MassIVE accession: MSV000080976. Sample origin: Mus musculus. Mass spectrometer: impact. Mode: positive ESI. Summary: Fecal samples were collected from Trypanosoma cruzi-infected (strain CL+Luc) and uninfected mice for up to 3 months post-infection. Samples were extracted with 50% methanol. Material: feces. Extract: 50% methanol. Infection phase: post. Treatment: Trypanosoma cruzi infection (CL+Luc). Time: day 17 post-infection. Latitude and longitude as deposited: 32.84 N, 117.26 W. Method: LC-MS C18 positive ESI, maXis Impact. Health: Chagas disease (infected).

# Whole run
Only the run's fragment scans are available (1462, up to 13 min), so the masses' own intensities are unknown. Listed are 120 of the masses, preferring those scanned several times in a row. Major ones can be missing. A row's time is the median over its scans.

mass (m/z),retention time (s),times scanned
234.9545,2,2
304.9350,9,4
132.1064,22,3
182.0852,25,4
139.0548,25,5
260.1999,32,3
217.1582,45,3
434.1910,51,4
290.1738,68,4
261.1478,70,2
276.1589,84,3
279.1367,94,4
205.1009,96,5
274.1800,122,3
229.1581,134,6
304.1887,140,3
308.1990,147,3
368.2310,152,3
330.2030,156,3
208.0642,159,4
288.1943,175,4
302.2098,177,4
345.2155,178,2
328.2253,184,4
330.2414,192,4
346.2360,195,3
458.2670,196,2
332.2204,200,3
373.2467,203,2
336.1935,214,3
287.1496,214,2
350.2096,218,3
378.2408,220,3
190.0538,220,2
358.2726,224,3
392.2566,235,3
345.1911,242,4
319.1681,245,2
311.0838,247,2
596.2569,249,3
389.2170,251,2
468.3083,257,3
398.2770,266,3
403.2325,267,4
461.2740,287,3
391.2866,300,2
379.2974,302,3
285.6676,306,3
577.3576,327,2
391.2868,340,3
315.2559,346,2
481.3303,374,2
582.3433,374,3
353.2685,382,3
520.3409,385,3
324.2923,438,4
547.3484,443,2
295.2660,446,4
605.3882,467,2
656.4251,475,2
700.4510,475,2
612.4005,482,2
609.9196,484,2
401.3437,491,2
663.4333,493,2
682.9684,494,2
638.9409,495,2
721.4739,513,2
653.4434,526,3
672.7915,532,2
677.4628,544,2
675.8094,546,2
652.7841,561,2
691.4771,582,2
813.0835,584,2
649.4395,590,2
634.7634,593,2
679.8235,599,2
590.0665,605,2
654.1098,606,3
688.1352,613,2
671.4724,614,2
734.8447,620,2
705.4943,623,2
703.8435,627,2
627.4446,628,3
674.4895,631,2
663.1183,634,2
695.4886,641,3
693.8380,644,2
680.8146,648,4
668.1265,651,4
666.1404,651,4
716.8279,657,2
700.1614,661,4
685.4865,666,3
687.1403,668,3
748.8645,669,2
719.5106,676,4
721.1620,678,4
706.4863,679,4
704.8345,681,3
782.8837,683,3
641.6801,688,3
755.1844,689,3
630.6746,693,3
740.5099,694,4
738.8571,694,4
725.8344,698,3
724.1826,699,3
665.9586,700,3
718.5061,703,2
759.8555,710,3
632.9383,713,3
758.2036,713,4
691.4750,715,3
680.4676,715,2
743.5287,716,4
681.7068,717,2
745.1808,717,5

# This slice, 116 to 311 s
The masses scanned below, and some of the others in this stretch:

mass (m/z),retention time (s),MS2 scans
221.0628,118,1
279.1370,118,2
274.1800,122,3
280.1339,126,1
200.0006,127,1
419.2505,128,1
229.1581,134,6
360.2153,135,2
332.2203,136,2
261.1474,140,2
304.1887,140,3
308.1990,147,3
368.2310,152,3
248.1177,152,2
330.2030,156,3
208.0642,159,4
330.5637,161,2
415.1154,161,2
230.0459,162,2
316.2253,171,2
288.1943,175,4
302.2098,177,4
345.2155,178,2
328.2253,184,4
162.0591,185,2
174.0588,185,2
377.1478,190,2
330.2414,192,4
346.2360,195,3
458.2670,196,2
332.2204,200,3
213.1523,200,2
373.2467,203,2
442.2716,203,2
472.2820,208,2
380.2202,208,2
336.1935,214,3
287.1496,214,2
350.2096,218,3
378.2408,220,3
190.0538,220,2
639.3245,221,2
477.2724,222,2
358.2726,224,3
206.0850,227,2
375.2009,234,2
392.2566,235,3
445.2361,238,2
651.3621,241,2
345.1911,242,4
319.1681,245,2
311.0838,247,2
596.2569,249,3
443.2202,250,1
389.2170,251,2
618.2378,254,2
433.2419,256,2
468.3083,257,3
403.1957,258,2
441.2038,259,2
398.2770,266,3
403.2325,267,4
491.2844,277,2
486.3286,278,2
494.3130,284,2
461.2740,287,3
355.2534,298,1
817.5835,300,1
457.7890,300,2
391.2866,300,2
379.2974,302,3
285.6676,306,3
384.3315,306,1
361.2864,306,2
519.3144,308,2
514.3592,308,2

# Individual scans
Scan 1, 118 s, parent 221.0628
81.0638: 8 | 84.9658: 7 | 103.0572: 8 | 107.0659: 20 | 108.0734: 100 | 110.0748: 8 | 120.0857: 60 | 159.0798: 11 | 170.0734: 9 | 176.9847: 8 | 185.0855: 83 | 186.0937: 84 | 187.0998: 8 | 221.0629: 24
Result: Ion formula probably C9H15Cl2N2+. A better scan would help confirm this.

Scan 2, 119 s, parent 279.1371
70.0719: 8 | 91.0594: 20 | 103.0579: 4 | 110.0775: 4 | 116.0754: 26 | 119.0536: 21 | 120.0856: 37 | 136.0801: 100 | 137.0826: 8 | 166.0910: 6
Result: Ion formula probably C14H19N2O4+. A better scan would help confirm this. Some main peaks are unassigned, so the spectrum may be mixed.

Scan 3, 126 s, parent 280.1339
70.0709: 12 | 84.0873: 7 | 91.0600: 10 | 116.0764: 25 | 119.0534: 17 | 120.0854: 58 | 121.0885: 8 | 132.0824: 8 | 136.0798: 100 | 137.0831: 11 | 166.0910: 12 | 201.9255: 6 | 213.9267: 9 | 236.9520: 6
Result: Candidate ion formulas, none certain: C10H22N3O4S+ 0.13.

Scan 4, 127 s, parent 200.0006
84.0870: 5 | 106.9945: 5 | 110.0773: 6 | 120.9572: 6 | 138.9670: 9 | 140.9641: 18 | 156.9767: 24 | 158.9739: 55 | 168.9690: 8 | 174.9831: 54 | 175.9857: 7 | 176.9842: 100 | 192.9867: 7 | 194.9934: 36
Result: Likely inorganic or metal-containing ion.

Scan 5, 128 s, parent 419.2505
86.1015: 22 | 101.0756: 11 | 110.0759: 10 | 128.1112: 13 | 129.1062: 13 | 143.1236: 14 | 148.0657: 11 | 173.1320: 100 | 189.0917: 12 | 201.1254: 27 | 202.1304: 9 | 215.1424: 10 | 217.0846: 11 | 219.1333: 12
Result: Ion formula probably C18H35N4O7+. A better scan would help confirm this.

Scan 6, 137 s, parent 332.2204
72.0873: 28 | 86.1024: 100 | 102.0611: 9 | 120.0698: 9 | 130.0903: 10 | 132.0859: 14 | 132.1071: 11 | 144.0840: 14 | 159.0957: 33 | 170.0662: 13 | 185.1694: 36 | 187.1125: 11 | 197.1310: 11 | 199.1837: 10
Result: Composition C15H30N3O5+; not identified further. A better scan would help confirm this. Some main peaks are unassigned, so the spectrum may be mixed.

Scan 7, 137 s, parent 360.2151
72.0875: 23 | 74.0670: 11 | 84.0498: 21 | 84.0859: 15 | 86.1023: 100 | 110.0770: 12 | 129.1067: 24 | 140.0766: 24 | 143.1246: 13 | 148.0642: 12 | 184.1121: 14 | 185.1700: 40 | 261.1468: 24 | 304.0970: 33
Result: Composition C16H30N3O6+; not identified further. A better scan would help confirm this. Some main peaks are unassigned, so the spectrum may be mixed.

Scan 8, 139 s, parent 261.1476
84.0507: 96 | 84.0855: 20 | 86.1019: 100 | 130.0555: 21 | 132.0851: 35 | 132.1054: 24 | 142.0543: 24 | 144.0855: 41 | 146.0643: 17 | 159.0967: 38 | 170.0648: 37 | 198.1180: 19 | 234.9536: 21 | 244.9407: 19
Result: Ion formula probably C11H21N2O5+. The call may need more than this one scan. Some main peaks are unassigned, so the spectrum may be mixed.

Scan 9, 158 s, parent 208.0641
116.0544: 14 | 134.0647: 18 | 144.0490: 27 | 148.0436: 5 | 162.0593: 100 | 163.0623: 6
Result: Composition C7H14NO4S+; not identified further.
Assigned peaks: 116.0544: C5H10NS+ (loss of C2H4O4); 134.0647: C5H12NOS+ (loss of C2H2O3); 144.0490: C6H10NOS+ (loss of CH2O2 + H2O); 148.0436: C5H10NO2S+ (loss of C2H4O2); 162.0593: C6H12NO2S+ (loss of CH2O2)

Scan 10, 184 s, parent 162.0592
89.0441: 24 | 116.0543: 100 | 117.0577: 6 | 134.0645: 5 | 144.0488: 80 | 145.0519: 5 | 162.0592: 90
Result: Composition C6H12NO2S+; not identified further.
Assigned peaks: 116.0543: C5H10NS+ (loss of CH2O2); 134.0645: C5H12NOS+ (loss of CO); 144.0488: C6H10NOS+ (loss of H2O); 162.0592: C6H12NO2S+ precursor

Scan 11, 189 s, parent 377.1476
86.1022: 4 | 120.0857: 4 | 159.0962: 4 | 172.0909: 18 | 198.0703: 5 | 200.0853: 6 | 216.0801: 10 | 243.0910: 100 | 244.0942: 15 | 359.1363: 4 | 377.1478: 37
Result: Best structure, with high confidence: Riboflavin, Cc1cc2nc3c(=O)[nH]c(=O)nc-3n(CC(O)C(O)C(O)CO)c2cc1C (C17H20N4O6, [M+H]+).
Assigned peaks: 359.1363: C17H19N4O5+ (loss of H2O); 377.1478: C17H21N4O6+ precursor
Ranked candidates for C17H20N4O6 [M+H]+: Riboflavin, Cc1cc2nc3c(=O)[nH]c(=O)nc-3n(CC(O)C(O)C(O)CO)c2cc1C (0.93); other (0.07)

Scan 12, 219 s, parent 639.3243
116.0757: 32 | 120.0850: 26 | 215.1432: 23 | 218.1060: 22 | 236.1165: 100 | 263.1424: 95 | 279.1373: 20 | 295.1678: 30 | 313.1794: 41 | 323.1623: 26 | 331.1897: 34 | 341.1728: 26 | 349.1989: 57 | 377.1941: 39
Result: C30H47N4O11+; most likely C30H46N4O11 as [M+H]+. No structure assigned.
Assigned peaks: 295.1678: C15H23N2O4+; 323.1623: C16H23N2O5+; 341.1728: C16H25N2O6+; 377.1941: C16H29N2O8+
Ranked candidates for C30H46N4O11 [M+H]+: CC(C)CC(NC(=O)C(NCC(=O)C(O)C(O)C(O)CO)C(C)O)C(=O)NC(Cc1ccccc1)C(=O)N1CCCC1C(=O)O (in silico) (0.09); CCC(C)C(NC(=O)C(NCC(=O)C(O)C(O)C(O)CO)C(C)O)C(=O)NC(Cc1ccccc1)C(=O)N1CCCC1C(=O)O (in silico) (0.09); other (0.82)

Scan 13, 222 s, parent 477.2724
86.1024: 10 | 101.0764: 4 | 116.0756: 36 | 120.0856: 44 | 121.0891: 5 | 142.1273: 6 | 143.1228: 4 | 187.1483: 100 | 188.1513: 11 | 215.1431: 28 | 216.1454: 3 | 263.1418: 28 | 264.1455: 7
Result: C24H37N4O6+; most likely C24H36N4O6 as [M+H]+. No structure assigned. Class: Polypeptides.
Assigned peaks: 187.1483: C14H19+; 263.1418: C14H19N2O3+
Ranked candidates for C24H36N4O6 [M+H]+: CCC(C)C(NC(=O)C(N)C(C)O)C(=O)NC(Cc1ccccc1)C(=O)N1CCCC1C(=O)O (in silico) (0.13); CC(C)CC(NC(=O)C(N)C(C)O)C(=O)NC(Cc1ccccc1)C(=O)N1CCCC1C(=O)O (in silico) (0.08); other (0.79)

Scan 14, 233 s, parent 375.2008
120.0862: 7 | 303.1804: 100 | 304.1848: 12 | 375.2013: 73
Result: C16H32NaO8+; most likely C16H32O8 as [M+Na]+. No structure assigned.
Ranked candidates for C16H32O8 [M+Na]+: CCCOCCOCCOCCOCCOCCOCCC(=O)O (0.10); CC(C)OCCOCCOCCOCCOCCOCCC(=O)O (0.08); other (0.82)

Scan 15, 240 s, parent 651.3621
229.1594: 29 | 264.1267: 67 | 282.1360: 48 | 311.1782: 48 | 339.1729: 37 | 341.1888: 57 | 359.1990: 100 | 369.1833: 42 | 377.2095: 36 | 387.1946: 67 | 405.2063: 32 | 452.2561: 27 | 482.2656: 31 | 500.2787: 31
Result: C32H51N4O10+; most likely C32H50N4O10 as [M+H]+. No structure assigned.
Assigned peaks: 229.1594: C16H21O+; 282.1360: C14H20NO5+; 311.1782: C19H23N2O2+; 339.1729: C20H23N2O3+; 341.1888: C20H25N2O3+; 359.1990: C20H27N2O4+; 369.1833: C21H25N2O4+; 377.2095: C20H29N2O5+; 387.1946: C21H27N2O5+; 405.2063: C21H29N2O6+; 500.2787: C27H38N3O6+
Ranked candidates for C32H50N4O10 [M+H]+: CC(C)CC(NC(=O)C(Cc1ccccc1)NCC(=O)C(O)C(O)C(O)CO)C(=O)NC(CC(C)C)C(=O)N1CCCC1C(=O)O (in silico) (0.18); other (0.82)

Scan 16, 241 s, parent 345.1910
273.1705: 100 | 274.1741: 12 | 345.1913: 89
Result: C15H30NaO7+; most likely C15H30O7 as [M+Na]+. No structure assigned.
Ranked candidates for C15H30O7 [M+Na]+: CC(O)COC(C)COC(C)COC(C)COCCC(=O)O (0.22); CC(O)COC(C)COC(C)COC(C)COC(C)C(=O)O (in silico) (0.12); CCCCOCCOCCOCCOCCOCCC(=O)O (0.07); other (0.59)

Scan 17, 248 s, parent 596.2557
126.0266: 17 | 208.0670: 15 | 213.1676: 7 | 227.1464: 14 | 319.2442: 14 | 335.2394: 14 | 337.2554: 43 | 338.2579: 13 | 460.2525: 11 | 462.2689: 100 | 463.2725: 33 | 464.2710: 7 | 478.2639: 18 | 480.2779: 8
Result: Composition C26H46NO10S2+; not identified further.
Assigned peaks: 213.1676: C13H25S+; 319.2442: C24H31+; 335.2394: C24H31O+

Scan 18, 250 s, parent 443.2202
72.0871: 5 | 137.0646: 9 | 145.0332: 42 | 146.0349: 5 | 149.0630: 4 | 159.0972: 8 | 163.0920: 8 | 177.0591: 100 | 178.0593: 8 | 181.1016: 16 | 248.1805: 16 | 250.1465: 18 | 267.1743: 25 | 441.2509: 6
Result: Composition C24H31N2O6+; not identified further. Class: Cinnamic acids and derivatives.
Assigned peaks: 181.1016: C14H13+; 250.1465: C14H20NO3+

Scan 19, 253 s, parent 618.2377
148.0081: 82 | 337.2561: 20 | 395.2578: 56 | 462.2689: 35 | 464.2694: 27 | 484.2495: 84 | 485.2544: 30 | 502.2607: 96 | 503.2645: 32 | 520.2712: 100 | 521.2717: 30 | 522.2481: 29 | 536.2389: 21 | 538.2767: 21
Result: [M+Na]+ of C26H45NO10S2; a weak lead is 3-Sulfocholyltaurine, CC(CCC(=O)NCCS(=O)(=O)O)C1CCC2C3C(O)CC4CC(OS(=O)(=O)O)CCC4(C)C3CC(O)C12C or something close to it.
Assigned peaks: 148.0081: C4H6NO3S+; 520.2712: C26H43NNaO6S+ (loss of H2O4S)
Ranked candidates for C26H45NO10S2 [M+Na]+: 3-Sulfocholyltaurine, CC(CCC(=O)NCCS(=O)(=O)O)C1CCC2C3C(O)CC4CC(OS(=O)(=O)O)CCC4(C)C3CC(O)C12C (0.13); CC(CCC(=O)NCCS(=O)(=O)O)C1CCC2C3C(OS(=O)(=O)O)CC4CC(O)CCC4(C)C3CC(O)C12C (0.09); CC(CCC(=O)NCCS(=O)(=O)O)C1CCC2C3C(OS(=O)(=O)O)C(O)C4CC(O)CCC4(C)C3CCC12C (0.07); other (0.71)

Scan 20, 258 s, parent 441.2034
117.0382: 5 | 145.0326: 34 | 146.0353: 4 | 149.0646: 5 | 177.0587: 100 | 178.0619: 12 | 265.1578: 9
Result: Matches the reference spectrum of Diferuloyl putrescine. Formula C24H28N2O6, ion [M+H]+, structure COc1cc(C=CC(=O)NCCCCNC(=O)C=Cc2ccc(O)c(OC)c2)ccc1O.
Assigned peaks: 265.1578: C14H21N2O3+ (piece *NCCCCNC(=O)C=Cc1ccc(O)c(OC)c1)

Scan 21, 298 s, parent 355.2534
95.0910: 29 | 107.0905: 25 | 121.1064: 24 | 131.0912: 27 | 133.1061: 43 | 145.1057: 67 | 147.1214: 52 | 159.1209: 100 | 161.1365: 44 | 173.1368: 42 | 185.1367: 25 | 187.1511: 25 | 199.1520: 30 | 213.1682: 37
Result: Candidate ion formulas, none certain: C18H35N4OS+ 0.08.

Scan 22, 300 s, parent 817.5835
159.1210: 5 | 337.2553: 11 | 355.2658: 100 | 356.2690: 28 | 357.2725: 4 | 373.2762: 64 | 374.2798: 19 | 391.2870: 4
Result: Ion formula probably C48H81O10+.
Assigned peaks: 337.2553: C24H33O+; 355.2658: C24H35O2+; 373.2762: C24H37O3+

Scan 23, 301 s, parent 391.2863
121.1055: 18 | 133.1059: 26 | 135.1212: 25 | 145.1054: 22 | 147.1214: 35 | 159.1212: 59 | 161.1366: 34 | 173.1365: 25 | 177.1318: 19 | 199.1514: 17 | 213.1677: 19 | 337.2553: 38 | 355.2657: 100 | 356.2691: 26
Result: Composition C24H39O4+; not identified further. A better scan would help confirm this. Some main peaks are unassigned, so the spectrum may be mixed.

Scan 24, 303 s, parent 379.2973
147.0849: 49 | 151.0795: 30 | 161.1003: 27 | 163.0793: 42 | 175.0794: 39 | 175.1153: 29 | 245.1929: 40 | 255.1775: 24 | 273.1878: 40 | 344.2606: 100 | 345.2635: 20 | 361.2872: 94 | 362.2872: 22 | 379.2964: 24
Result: Ion formula probably C22H39N2O3+. Some main peaks are unassigned, so the spectrum may be mixed.

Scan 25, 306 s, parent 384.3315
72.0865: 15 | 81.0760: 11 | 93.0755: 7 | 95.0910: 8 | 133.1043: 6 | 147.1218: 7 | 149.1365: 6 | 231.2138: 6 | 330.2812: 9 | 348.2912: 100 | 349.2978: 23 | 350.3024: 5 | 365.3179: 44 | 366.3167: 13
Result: Ion formula probably C22H43N2O3+. What was isolated is the M+1 isotope of that ion.

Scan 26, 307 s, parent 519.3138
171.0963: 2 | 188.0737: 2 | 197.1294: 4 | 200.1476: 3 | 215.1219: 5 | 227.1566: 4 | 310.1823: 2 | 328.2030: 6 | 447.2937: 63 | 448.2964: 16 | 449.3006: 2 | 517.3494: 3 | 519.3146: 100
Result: Ion formula probably C24H48NaO10+. Another ion of the same compound would help confirm this.
Assigned peaks: 447.2937: C21H44NaO8+ (loss of C3H4O2); 519.3146: C24H48NaO10+ precursor

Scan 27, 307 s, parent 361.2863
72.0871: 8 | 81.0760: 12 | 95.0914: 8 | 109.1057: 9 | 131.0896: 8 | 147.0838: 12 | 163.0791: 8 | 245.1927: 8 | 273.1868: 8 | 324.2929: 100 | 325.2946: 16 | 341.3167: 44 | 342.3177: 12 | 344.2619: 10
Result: Composition C22H37N2O2+; not identified further. A better scan would help confirm this. Some main peaks are unassigned, so the spectrum may be mixed.

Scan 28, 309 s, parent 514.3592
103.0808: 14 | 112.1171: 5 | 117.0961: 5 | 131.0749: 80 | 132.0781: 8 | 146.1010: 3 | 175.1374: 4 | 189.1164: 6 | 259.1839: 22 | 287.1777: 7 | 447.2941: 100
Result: Ion formula probably C24H52NO10+. A better scan would help confirm this.

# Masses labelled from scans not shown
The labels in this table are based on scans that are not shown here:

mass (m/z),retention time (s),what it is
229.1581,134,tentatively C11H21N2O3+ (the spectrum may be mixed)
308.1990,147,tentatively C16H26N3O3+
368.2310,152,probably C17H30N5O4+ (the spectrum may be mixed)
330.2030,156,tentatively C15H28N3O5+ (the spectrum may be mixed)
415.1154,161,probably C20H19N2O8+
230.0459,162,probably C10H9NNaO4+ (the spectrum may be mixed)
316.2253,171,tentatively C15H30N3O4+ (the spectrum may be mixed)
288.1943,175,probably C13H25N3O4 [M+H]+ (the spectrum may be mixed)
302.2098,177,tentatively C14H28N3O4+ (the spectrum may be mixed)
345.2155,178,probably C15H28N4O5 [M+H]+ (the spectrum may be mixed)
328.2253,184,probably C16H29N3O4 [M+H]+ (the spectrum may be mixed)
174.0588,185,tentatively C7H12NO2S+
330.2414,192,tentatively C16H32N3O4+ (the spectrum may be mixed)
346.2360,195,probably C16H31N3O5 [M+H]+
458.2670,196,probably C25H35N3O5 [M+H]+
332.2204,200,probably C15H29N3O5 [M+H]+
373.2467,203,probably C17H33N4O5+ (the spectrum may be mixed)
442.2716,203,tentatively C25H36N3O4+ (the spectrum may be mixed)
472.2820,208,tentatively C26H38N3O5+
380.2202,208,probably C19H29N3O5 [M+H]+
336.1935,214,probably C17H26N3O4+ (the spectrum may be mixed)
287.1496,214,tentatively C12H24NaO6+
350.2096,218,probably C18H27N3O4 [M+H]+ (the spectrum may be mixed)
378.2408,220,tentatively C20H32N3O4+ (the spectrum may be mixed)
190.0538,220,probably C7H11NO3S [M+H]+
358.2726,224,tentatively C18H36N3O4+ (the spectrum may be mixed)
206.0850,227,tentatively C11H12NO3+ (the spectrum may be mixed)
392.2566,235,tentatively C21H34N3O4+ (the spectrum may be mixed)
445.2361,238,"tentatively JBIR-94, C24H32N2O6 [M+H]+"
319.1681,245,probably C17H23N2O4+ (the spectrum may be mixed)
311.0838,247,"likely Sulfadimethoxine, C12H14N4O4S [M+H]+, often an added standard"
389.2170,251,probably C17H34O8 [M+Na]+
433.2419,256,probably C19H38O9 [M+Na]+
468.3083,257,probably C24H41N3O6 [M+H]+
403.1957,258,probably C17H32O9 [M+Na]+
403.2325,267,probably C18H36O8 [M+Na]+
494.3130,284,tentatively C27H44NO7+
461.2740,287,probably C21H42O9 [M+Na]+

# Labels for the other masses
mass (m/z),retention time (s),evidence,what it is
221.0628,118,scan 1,tentatively C9H15Cl2N2+
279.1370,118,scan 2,tentatively C14H19N2O4+ (the spectrum may be mixed)
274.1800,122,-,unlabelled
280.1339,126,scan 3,unlabelled
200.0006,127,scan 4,probably an inorganic or metal-containing ion
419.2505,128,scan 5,tentatively C18H35N4O7+
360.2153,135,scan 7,probably C16H30N3O6+ (the spectrum may be mixed)
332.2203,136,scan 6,probably C15H30N3O5+ (the spectrum may be mixed)
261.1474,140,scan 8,tentatively C11H21N2O5+ (the spectrum may be mixed)
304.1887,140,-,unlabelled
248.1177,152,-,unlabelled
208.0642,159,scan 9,C7H14NO4S+
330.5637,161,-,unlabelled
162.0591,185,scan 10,C6H12NO2S+
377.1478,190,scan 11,"Riboflavin, C17H20N4O6 [M+H]+"
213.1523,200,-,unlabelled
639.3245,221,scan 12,probably C30H46N4O11 [M+H]+
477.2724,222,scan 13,probably C24H36N4O6 [M+H]+
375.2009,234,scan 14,probably C16H32O8 [M+Na]+
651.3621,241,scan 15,probably C32H50N4O10 [M+H]+
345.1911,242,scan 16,probably C15H30O7 [M+Na]+
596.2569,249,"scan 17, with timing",probably [M+H]+ of the molecule that gives 618.2378 (tentatively 3-Sulfocholyltaurine or an isomer)
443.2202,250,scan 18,C24H31N2O6+
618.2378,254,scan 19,"tentatively 3-Sulfocholyltaurine or an isomer, C26H45NO10S2 [M+Na]+"
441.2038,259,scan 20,"putatively Diferuloyl putrescine, C24H28N2O6 [M+H]+"
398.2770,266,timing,probably [M+NH4]+ of the molecule that gives 403.2325 (C18H36O8)
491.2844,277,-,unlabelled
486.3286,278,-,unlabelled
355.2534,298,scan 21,unlabelled
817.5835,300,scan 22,tentatively C48H81O10+
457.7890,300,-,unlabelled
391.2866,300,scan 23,probably C24H39O4+ (the spectrum may be mixed)
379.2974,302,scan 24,tentatively C22H39N2O3+ (the spectrum may be mixed)
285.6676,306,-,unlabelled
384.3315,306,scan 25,perhaps an isotope peak of C22H43N2O3+
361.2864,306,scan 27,probably C22H37N2O2+ (the spectrum may be mixed)
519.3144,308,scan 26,tentatively C24H48NaO10+
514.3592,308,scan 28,tentatively C24H52NO10+

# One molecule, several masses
- At 254 s, 2 masses probably come from one molecule, tentatively 3-Sulfocholyltaurine or an isomer (C26H45NO10S2): 618.2378 [M+Na]+ and 596.2569 [M+H]+.
- At 267 s, 2 masses probably come from one molecule, C18H36O8: 403.2325 [M+Na]+ and 398.2770 [M+NH4]+.